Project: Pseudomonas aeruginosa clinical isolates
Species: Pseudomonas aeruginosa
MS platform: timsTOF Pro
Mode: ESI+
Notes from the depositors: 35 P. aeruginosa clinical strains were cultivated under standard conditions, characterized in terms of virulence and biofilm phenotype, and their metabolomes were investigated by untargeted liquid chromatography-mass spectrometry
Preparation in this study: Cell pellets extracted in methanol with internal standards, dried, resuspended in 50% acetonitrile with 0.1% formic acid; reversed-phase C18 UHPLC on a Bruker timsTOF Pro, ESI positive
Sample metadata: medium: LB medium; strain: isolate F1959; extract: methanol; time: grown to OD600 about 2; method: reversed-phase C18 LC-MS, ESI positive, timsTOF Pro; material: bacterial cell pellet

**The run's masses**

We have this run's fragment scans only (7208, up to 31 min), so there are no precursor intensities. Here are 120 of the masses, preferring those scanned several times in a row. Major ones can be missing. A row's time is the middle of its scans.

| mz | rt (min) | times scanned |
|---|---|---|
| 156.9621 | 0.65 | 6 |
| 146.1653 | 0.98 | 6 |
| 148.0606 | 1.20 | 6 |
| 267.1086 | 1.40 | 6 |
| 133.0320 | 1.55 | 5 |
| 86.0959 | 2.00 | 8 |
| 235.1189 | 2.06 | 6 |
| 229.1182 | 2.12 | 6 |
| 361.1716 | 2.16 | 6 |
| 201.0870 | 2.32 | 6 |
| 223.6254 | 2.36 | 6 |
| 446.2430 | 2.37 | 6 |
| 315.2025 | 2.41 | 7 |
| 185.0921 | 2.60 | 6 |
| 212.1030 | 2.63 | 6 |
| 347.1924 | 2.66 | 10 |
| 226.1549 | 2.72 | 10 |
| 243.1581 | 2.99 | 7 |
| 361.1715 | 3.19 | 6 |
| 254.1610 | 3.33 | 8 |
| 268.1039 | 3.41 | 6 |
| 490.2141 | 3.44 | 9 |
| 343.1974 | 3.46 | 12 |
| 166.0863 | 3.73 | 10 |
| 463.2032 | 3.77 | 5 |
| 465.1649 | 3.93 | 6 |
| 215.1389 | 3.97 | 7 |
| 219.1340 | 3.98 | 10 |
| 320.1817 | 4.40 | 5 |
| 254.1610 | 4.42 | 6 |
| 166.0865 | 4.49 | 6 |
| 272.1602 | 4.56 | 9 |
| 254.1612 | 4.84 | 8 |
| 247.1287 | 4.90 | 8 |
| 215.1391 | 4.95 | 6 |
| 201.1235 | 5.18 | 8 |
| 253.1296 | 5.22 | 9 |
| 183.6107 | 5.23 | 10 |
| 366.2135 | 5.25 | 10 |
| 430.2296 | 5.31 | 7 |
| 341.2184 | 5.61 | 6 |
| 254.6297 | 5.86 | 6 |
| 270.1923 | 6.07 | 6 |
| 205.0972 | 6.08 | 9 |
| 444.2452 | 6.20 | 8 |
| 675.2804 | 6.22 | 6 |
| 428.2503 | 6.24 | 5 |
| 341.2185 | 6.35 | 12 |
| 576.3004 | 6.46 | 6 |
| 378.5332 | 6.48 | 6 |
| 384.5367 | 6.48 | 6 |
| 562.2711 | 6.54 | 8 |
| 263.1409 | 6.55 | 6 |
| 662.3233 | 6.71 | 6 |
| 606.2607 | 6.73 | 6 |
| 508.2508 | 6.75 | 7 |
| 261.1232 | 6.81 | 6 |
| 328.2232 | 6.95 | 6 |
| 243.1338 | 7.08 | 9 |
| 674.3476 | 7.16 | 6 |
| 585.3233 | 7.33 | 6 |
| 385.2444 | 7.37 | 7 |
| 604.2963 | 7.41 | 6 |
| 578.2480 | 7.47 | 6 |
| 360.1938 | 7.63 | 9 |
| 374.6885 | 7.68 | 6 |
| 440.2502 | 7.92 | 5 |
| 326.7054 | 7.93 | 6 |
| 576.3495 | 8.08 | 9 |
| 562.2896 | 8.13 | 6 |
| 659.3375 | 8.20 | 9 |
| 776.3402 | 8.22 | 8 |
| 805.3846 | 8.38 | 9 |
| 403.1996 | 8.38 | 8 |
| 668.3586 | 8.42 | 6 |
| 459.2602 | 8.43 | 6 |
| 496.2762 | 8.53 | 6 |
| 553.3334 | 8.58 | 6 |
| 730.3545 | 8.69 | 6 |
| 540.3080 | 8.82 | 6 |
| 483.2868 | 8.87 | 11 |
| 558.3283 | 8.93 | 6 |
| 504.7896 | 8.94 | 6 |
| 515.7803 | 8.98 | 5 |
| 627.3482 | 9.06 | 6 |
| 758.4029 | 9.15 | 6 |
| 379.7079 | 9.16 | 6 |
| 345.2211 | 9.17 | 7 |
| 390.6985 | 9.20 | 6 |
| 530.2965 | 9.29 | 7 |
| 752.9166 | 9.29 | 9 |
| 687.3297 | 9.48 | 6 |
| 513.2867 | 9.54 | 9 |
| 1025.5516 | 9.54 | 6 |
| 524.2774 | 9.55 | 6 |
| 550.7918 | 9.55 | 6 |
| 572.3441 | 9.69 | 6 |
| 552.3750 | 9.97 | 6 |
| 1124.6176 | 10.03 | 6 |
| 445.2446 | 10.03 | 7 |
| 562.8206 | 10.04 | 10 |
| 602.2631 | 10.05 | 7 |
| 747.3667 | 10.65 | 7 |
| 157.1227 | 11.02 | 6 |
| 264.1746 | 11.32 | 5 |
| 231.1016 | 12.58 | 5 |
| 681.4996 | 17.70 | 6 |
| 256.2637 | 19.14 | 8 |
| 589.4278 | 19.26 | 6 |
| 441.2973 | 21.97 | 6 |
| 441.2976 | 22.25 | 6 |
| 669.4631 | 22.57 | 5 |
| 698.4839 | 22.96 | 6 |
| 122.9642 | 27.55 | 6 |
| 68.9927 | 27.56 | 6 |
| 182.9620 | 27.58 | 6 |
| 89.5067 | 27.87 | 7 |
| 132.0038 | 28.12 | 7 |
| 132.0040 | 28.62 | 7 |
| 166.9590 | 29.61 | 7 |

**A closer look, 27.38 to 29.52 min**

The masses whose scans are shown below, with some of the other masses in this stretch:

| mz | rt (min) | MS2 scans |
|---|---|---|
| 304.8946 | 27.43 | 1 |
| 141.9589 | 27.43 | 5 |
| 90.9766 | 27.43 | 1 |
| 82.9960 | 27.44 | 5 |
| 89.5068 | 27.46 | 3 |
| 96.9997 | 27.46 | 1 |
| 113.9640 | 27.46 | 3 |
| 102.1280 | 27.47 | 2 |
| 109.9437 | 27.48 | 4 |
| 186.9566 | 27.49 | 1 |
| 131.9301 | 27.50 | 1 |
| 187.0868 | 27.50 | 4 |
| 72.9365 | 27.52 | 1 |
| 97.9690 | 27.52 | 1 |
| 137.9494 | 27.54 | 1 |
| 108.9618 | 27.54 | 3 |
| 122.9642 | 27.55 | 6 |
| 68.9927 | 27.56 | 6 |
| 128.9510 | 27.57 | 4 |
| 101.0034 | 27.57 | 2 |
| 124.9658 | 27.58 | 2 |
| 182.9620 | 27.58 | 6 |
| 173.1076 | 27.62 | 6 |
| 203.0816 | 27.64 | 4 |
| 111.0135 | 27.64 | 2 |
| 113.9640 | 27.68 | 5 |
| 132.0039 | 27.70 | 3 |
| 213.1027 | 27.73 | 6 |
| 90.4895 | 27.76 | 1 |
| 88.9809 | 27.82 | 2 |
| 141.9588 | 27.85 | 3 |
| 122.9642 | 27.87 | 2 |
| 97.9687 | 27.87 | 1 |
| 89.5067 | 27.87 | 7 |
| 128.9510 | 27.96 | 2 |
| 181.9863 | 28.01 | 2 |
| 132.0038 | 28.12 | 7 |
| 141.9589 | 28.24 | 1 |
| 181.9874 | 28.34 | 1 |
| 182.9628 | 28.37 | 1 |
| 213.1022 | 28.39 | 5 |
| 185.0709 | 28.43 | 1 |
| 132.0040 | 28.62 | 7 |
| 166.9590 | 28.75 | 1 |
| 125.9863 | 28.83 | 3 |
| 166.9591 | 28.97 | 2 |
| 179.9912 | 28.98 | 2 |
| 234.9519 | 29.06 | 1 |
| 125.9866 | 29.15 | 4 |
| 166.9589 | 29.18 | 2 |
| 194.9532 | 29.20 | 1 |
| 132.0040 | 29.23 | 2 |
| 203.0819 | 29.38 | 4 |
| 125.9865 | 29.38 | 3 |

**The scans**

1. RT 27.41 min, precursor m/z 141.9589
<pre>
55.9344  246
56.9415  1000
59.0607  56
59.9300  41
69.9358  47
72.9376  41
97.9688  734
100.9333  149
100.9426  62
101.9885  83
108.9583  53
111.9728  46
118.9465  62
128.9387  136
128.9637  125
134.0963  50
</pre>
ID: Likely inorganic or metal-containing ion. Estimated probability 0.80.

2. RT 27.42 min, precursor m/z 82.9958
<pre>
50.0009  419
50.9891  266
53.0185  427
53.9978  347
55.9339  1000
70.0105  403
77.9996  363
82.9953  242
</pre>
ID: Likely inorganic or metal-containing ion. This scan alone may not settle the call. Estimated probability 0.76.

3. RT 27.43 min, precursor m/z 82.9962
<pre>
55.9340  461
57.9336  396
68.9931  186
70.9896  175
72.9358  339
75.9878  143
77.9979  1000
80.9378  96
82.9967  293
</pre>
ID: Likely inorganic or metal-containing ion. This scan alone may not settle the call. Estimated probability 0.78.

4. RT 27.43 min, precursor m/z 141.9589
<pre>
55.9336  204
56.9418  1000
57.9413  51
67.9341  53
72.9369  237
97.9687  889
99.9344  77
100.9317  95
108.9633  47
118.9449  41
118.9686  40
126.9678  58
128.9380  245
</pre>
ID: Likely inorganic or metal-containing ion. Estimated probability 0.80.

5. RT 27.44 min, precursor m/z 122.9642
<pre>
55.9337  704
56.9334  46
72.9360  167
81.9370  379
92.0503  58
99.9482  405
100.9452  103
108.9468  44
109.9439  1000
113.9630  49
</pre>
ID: Likely inorganic or metal-containing ion. Estimated probability 0.80.

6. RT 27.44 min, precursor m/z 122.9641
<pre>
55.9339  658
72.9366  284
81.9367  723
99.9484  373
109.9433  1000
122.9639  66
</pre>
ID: Likely inorganic or metal-containing ion. Estimated probability 0.80.

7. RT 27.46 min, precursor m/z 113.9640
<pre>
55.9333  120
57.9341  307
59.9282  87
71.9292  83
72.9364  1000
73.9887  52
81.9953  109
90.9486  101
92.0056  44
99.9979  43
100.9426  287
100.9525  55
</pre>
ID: Likely inorganic or metal-containing ion. Estimated probability 0.80.

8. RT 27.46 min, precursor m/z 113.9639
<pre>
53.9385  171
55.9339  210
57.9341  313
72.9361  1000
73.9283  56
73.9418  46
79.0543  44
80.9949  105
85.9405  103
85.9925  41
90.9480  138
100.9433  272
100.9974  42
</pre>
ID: Likely inorganic or metal-containing ion. Estimated probability 0.80.

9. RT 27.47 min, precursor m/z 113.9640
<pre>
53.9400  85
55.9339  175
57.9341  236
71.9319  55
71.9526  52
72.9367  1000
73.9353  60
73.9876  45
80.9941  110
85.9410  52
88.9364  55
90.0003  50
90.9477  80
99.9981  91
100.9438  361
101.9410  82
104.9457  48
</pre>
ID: Likely inorganic or metal-containing ion. Estimated probability 0.80.

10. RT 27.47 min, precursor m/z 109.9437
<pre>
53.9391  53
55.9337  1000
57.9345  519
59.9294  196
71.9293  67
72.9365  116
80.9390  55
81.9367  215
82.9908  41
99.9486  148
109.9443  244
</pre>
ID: Likely inorganic or metal-containing ion. Estimated probability 0.80.

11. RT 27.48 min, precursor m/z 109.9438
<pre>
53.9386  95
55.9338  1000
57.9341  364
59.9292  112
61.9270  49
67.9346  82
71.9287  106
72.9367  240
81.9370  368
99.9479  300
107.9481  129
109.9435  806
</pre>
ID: Likely inorganic or metal-containing ion. Estimated probability 0.80.

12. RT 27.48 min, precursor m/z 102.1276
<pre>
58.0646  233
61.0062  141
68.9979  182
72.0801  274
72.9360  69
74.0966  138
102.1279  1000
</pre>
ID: Likely formula C6H15N ([M+H]+, ion C6H16N+). Estimated probability 0.98. Class: Organonitrogen compounds.
Peaks: 102.1279 = precursor | 74.0966 = C4H12N+ | 72.0801 = C4H10N+ | 58.0646 = C3H8N+
Ranked candidates for C6H15N [M+H]+: Triethylamine, CCN(CC)CC (0.43) | hexylamine, CCCCCCN (0.16) | 2-hexanamine, CCCCC(C)N (0.08) | something else (0.33)

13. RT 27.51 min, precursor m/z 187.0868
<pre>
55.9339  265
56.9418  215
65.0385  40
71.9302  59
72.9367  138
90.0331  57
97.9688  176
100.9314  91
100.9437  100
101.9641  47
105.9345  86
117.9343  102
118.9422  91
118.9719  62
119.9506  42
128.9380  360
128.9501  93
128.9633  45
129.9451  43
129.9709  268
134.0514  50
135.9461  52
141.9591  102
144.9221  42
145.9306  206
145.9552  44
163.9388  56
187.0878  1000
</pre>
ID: By mass alone: 90.0331 C6H4N+, 65.0385 C5H5+. No formula scored well. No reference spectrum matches.

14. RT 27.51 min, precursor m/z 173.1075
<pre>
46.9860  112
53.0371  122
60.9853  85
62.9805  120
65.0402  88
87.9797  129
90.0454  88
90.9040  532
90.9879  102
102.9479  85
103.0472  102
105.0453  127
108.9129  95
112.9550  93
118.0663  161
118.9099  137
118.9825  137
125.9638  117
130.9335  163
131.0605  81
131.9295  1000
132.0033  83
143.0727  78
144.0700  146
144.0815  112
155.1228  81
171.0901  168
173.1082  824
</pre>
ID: Best ion formula, uncertain: C11H13N2+. This scan alone may not settle the call. Some main peaks are unassigned, so the spectrum may be mixed.

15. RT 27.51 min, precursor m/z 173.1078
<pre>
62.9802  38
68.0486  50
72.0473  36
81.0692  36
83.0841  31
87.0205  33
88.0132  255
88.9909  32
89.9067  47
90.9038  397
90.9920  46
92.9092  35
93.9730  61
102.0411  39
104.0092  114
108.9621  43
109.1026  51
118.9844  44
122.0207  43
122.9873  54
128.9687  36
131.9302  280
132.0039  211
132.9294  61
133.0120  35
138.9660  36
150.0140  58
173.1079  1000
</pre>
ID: Best ion formula, uncertain: C11H13N2+. This scan alone may not settle the call. Some main peaks are unassigned, so the spectrum may be mixed.

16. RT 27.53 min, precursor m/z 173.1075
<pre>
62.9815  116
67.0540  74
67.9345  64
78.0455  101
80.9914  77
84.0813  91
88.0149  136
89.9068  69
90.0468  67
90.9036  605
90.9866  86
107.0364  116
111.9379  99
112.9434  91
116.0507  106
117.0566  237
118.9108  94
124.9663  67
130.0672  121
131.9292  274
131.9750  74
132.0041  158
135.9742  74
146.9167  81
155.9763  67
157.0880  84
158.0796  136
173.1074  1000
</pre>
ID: Best ion formula, uncertain: C11H13N2+. This scan alone may not settle the call. Some main peaks are unassigned, so the spectrum may be mixed.

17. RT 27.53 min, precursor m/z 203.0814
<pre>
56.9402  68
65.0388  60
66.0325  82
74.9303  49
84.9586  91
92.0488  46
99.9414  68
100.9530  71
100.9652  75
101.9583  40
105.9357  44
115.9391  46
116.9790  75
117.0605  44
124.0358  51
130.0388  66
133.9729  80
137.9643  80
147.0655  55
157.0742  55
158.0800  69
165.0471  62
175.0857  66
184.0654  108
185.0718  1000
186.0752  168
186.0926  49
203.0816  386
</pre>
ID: Likely formula C11H10N2O2 ([M+H]+, ion C11H11N2O2+). Estimated probability 0.89.
Peaks: 203.0816 = precursor | 185.0718 = C11H9N2O+ | 92.0488 = C6H6N+ | 65.0388 = C5H5+
Ranked candidates for C11H10N2O2 [M+H]+: Vasicinone, O=c1c2ccccc2nc2n1CCC2O (0.25) | 2-[[hydroxy(methyl)amino]methylidene]-8-quinolinone, CN(O)C=c1ccc2c(n1)C(=O)C=CC=2 (0.04) | something else (0.71)

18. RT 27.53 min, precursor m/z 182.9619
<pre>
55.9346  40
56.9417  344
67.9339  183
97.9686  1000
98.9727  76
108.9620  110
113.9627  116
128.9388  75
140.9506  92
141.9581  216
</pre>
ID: Likely inorganic or metal-containing ion. Estimated probability 0.80.

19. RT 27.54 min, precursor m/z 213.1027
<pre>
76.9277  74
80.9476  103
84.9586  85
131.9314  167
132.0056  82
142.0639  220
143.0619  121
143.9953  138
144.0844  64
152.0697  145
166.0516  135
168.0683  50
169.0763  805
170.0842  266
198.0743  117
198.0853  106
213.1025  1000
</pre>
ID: Likely formula C13H12N2O ([M+H]+, ion C13H13N2O+).

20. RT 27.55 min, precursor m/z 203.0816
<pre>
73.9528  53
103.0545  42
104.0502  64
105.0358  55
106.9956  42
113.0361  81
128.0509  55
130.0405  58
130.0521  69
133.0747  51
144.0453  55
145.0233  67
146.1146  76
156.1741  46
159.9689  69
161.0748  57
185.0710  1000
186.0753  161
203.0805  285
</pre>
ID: Likely formula C11H10N2O2 ([M+H]+, ion C11H11N2O2+). Estimated probability 0.97.
Peaks: 203.0805 = precursor | 185.0710 = C11H9N2O+ | 144.0453 = C9H6NO+ | 104.0502 = C7H6N+ | 103.0545 = C8H7+
Ranked candidates for C11H10N2O2 [M+H]+: Vasicinone, O=c1c2ccccc2nc2n1CCC2O (0.34) | 2-methylidene-7-(1-oxidoaziridin-1-ium-1-yl)-1H-indol-3-one, C=C1Nc2c(cccc2[N+]2([O-])CC2)C1=O (0.03) | something else (0.63)

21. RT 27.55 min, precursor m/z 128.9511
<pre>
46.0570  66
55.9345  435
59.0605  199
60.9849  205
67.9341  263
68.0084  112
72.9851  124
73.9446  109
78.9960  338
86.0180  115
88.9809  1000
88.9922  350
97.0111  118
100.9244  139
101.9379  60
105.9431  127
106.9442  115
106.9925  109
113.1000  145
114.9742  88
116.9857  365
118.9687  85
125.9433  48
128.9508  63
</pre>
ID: Likely inorganic or metal-containing ion. Estimated probability 0.80.

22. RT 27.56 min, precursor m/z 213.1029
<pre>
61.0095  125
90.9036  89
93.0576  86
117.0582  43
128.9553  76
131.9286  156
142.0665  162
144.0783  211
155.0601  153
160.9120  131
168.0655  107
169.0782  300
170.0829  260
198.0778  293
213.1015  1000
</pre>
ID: Ion formula C13H13N2O+; adduct and structure open. This scan alone may not settle the call.

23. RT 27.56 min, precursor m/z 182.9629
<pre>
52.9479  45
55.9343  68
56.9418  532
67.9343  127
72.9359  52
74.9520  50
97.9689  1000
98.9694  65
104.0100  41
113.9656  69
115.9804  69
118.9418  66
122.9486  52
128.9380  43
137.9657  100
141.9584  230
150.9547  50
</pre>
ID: Likely inorganic or metal-containing ion. Estimated probability 0.80.

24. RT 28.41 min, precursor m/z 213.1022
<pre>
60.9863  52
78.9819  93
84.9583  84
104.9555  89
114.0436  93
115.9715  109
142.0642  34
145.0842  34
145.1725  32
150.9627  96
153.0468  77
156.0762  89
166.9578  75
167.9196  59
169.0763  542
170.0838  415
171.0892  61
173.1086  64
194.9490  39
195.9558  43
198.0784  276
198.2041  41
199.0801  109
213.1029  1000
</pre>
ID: Likely formula C13H12N2O ([M+H]+, ion C13H13N2O+). Estimated probability 0.90.
Peaks: 213.1029 = precursor | 198.0784 = C12H10N2O+• | 170.0838 = C11H10N2+• | 169.0763 = C11H9N2+
Ranked candidates for C13H12N2O [M+H]+: Harmine, COc1ccc2c(c1)[nH]c1c(C)nccc12 (0.34) | 6-Methoxyharman, COc1ccc2[nH]c3c(C)nccc3c2c1 (0.09) | 7-methoxy-1-methyl-2H-pyrido[3,4-b]indole, COc1ccc2c3cc[nH]c(C)c-3nc2c1 (0.05) | something else (0.52)

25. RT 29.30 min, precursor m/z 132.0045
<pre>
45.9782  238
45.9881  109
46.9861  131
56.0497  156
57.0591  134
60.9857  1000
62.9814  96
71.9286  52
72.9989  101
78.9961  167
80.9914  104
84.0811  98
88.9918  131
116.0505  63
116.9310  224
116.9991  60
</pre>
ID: No formula scored well. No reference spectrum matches.

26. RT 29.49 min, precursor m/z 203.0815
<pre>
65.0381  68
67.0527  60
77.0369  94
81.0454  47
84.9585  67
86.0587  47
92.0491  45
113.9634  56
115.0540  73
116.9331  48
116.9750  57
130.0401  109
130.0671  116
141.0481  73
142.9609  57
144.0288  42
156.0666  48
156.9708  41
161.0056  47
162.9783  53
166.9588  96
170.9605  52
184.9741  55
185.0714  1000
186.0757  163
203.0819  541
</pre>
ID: Likely formula C11H10N2O2 ([M+H]+, ion C11H11N2O2+). Estimated probability 0.96.
Peaks: 203.0819 = precursor | 185.0714 = C11H9N2O+ | 115.0540 = C9H7+ | 92.0491 = C6H6N+ | 81.0454 = C4H5N2+ | 65.0381 = C5H5+
Ranked candidates for C11H10N2O2 [M+H]+: Vasicinone, O=c1c2ccccc2nc2n1CCC2O (0.25) | 1,5-diaminonaphthalene-2-carboxylic acid, Nc1cccc2c(N)c(C(=O)O)ccc12 (0.07) | something else (0.68)

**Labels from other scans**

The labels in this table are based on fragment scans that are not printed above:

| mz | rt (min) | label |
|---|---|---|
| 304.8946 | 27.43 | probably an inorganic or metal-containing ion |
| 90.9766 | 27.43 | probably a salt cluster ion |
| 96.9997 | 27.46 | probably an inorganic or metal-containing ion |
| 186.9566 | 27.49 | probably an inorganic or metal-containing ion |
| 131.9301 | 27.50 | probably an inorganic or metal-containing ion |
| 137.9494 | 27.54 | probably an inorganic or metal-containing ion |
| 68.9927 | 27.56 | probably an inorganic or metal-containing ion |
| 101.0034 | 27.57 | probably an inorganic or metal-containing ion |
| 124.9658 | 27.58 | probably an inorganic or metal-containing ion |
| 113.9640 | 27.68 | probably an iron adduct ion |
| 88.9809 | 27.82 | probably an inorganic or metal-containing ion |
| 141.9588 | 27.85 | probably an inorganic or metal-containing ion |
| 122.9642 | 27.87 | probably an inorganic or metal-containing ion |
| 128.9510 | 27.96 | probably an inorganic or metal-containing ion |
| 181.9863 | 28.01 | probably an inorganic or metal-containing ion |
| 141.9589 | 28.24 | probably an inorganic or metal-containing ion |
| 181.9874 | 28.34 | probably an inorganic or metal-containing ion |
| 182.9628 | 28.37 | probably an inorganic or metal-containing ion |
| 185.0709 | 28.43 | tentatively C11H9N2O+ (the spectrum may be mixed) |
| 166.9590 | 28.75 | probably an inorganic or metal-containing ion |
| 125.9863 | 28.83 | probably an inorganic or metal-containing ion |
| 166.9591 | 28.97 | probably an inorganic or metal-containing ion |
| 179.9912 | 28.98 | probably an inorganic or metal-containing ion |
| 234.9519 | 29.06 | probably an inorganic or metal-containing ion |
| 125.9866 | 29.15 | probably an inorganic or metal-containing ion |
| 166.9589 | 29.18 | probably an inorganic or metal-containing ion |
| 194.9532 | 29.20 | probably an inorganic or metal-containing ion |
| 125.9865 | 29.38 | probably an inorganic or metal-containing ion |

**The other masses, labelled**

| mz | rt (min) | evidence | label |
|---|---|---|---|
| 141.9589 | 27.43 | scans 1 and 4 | probably an inorganic or metal-containing ion |
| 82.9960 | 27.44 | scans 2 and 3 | probably an inorganic or metal-containing ion |
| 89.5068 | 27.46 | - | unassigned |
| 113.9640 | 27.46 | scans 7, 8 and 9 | probably an inorganic or metal-containing ion |
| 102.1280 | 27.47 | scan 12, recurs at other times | probably C6H15N [M+H]+ (perhaps background, or a peak's tail) |
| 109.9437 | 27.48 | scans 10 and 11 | probably an inorganic or metal-containing ion |
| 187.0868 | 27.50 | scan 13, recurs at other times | unassigned (perhaps background, or a peak's tail) |
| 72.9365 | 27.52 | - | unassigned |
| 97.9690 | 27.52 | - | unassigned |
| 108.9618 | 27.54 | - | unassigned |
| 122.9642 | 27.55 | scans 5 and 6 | probably an inorganic or metal-containing ion |
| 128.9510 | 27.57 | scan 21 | probably an inorganic or metal-containing ion |
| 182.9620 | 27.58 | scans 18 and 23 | probably an inorganic or metal-containing ion |
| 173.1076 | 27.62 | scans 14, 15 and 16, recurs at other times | tentatively C11H13N2+ (the spectrum may be mixed) (perhaps background, or a peak's tail) |
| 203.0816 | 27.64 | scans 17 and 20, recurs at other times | probably C11H10N2O2 [M+H]+ (perhaps background, or a peak's tail) |
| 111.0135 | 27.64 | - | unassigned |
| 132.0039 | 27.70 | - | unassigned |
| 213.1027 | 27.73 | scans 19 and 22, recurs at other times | probably C13H12N2O [M+H]+ (perhaps background, or a peak's tail) |
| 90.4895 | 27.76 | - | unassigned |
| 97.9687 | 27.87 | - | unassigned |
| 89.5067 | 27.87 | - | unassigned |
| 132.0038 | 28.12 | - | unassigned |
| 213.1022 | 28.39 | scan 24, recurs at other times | probably C13H12N2O [M+H]+ (perhaps background, or a peak's tail) |
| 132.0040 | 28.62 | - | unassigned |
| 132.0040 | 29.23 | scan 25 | unassigned |
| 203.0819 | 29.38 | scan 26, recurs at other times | probably C11H10N2O2 [M+H]+ (perhaps background, or a peak's tail) |